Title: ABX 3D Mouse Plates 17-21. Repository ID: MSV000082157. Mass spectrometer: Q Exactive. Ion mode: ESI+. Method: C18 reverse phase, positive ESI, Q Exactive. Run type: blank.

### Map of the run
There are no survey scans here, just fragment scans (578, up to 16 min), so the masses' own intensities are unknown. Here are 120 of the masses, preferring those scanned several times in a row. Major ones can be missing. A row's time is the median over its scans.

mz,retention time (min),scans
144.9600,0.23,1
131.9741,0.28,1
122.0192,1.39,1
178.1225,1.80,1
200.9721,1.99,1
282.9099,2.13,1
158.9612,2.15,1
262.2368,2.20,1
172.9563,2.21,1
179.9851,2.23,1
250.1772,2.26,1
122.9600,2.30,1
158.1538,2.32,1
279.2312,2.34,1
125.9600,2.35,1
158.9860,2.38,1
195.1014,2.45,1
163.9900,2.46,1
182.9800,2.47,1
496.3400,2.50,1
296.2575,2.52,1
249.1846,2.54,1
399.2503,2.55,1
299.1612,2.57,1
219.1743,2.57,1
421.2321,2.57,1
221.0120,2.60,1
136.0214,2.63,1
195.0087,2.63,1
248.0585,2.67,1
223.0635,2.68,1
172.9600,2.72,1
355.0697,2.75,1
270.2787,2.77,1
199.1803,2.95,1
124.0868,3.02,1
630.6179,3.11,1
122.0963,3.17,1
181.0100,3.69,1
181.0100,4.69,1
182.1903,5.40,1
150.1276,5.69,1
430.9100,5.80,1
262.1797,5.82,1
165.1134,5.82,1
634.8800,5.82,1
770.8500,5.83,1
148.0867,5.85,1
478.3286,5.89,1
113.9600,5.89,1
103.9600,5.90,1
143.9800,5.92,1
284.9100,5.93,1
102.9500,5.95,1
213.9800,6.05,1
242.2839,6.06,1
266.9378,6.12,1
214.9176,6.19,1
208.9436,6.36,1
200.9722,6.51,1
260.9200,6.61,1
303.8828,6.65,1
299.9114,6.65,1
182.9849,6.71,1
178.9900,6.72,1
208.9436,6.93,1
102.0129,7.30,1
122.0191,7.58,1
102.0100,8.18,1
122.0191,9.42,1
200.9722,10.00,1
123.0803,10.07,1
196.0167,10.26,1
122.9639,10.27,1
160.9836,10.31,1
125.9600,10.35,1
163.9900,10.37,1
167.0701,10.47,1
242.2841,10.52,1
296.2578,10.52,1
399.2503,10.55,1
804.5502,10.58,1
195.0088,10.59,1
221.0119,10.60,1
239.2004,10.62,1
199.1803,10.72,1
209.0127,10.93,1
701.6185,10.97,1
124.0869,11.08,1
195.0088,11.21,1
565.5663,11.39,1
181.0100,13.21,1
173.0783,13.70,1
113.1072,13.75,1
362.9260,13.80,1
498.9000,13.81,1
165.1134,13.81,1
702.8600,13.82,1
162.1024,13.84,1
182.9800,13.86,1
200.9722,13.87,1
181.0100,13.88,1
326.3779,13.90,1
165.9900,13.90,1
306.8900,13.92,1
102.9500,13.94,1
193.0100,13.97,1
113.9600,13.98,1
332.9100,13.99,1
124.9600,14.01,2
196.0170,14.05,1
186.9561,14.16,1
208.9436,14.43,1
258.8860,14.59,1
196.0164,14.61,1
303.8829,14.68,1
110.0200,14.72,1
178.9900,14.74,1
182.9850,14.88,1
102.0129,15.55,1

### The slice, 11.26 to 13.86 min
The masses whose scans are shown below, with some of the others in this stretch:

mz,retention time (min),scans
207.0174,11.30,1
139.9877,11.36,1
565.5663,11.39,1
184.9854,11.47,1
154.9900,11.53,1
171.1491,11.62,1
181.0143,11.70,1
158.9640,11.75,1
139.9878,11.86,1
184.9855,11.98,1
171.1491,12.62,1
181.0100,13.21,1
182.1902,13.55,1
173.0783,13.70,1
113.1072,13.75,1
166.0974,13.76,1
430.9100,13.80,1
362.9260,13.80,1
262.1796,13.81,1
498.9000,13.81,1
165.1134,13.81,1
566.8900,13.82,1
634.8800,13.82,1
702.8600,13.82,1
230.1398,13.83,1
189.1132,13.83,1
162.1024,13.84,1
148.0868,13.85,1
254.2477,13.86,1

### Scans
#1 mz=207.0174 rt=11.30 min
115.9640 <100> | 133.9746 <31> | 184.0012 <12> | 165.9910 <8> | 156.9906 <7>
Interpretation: Reads as inorganic or metal-containing ion. Confidence 0.80.

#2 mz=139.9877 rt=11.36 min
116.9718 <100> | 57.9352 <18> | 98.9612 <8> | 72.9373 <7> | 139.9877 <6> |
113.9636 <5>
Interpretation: Reads as inorganic or metal-containing ion. Confidence 0.80.

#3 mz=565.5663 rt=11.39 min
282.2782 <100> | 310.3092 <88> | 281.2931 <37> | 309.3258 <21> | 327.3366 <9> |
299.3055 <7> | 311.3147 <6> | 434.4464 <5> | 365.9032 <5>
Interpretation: Tentatively N-[2-(hexadecanoylamino)ethyl]octadecanamide, CCCCCCCCCCCCCCCCCC(=O)NCCNC(=O)CCCCCCCCCCCCCCC or a related isomer (C36H72N2O2, [M+H]+). Confidence 0.52. Likely class: Fatty Acyls.
Annotated peaks:
- 282.2782: C18H36NO+
- 299.3055: C18H39N2O+
- 309.3258: C20H41N2+
- 310.3092: C20H40NO+
- 327.3366: C20H43N2O+
Chance of each structure for C36H72N2O2 [M+H]+:
- 43% N-[2-(hexadecanoylamino)ethyl]octadecanamide, CCCCCCCCCCCCCCCCCC(=O)NCCNC(=O)CCCCCCCCCCCCCCC
- 57% something else

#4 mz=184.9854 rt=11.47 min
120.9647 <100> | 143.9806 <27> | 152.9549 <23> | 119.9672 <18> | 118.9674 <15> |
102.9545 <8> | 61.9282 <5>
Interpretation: Reads as inorganic or metal-containing ion. Confidence 0.80.

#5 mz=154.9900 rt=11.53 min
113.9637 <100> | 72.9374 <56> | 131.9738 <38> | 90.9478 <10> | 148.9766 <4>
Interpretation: Reads as inorganic or metal-containing ion. Confidence 0.80.

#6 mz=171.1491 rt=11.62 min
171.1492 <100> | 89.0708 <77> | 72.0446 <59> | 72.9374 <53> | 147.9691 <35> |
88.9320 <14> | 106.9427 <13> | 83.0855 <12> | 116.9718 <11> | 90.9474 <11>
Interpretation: Ion formula probably C9H19N2O+. The call may need more than this one scan.

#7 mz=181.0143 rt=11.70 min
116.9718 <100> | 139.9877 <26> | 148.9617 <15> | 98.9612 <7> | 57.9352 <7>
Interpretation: Reads as inorganic or metal-containing ion. Confidence 0.80.

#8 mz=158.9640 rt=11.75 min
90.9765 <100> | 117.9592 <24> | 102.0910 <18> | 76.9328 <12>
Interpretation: Reads as salt cluster ion. Confidence 0.80.

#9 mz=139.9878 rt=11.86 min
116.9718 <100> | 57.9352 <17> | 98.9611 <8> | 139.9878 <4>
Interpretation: Reads as inorganic or metal-containing ion. A better scan would help confirm this. Confidence 0.78.

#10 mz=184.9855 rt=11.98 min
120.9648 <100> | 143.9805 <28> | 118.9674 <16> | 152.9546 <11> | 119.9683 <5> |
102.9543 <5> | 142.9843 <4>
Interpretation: Reads as inorganic or metal-containing ion. Confidence 0.80.

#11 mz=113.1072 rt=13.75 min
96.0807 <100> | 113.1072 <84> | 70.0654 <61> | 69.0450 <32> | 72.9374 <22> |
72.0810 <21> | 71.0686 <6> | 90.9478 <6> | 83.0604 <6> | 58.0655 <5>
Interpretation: Likely formula C6H12N2 ([M+H]+, ion C6H13N2+). Confidence 0.96.
Annotated peaks:
- 58.0655: C3H8N+ loss of C3H5N
- 69.0450: C3H5N2+ loss of C3H8
- 70.0654: C4H8N+ loss of C2H5N
- 72.0810: C4H10N+ loss of C2H3N
- 83.0604: C4H7N2+ loss of C2H6
- 96.0807: C6H10N+ loss of NH3
- 113.1072: C6H13N2+ precursor

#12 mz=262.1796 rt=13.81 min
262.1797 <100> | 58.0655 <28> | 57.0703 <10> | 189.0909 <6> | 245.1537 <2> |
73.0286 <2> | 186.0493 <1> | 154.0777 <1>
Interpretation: The ion is C16H24NO2+. Confidence 1.00.
Annotated peaks:
- 57.0703: C4H9+
- 58.0655: C3H8N+
- 73.0286: C3H5O2+ loss of C13H19N
- 189.0909: C12H13O2+ loss of C4H11N
- 245.1537: C16H21O2+ loss of NH3
- 262.1797: C16H24NO2+ precursor

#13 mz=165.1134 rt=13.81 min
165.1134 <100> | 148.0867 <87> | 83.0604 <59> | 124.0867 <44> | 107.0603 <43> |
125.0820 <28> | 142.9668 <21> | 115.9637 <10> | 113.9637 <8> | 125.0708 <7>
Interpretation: The ion is C8H13N4+. Confidence 1.00.
Annotated peaks:
- 83.0604: C4H7N2+ loss of C4H6N2
- 107.0603: C6H7N2+ loss of C2H6N2
- 124.0867: C6H10N3+ loss of C2H3N
- 125.0820: C5H9N4+ loss of C3H4
- 148.0867: C8H10N3+ loss of NH3
- 165.1134: C8H13N4+ precursor

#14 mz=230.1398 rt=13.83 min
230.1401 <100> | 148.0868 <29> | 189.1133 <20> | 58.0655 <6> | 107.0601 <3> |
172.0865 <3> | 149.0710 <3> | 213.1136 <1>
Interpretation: The ion is C12H16N5+. Confidence 1.00. Likely class: Diazines.
Annotated peaks:
- 58.0655: C3H8N+ loss of C9H8N4
- 107.0601: C6H7N2+ loss of C6H9N3
- 148.0868: C8H10N3+ loss of C4H6N2
- 172.0865: C10H10N3+ loss of C2H6N2
- 189.1133: C10H13N4+ loss of C2H3N
- 213.1136: C12H13N4+ loss of NH3
- 230.1401: C12H16N5+ precursor

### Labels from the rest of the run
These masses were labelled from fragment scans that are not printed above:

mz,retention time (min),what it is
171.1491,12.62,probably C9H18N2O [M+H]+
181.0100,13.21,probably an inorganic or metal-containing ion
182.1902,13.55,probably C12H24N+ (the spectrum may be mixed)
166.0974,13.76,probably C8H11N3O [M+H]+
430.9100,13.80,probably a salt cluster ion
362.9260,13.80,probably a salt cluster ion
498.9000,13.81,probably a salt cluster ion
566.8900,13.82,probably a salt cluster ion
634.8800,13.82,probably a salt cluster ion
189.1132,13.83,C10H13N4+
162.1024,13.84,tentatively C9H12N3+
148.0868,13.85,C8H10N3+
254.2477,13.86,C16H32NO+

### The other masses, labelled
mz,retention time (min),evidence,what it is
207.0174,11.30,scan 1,probably an inorganic or metal-containing ion
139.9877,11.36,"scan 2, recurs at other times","probably an inorganic or metal-containing ion (perhaps background, or a peak's tail)"
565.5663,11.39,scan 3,"tentatively N-[2-(hexadecanoylamino)ethyl]octadecanamide or an isomer, C36H72N2O2 [M+H]+, usually a lab contaminant"
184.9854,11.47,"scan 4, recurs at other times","probably an inorganic or metal-containing ion (perhaps background, or a peak's tail)"
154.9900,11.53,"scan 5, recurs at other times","probably an inorganic or metal-containing ion (perhaps background, or a peak's tail)"
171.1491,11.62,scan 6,tentatively C9H19N2O+
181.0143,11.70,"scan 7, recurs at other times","probably an inorganic or metal-containing ion (perhaps background, or a peak's tail)"
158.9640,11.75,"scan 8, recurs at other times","probably a salt cluster ion (perhaps background, or a peak's tail)"
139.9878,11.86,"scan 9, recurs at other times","probably an inorganic or metal-containing ion (perhaps background, or a peak's tail)"
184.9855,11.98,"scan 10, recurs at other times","probably an inorganic or metal-containing ion (perhaps background, or a peak's tail)"
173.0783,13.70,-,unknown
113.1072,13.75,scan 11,probably C6H12N2 [M+H]+
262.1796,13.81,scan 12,C16H24NO2+
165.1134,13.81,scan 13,C8H13N4+
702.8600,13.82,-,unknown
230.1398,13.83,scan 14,C12H16N5+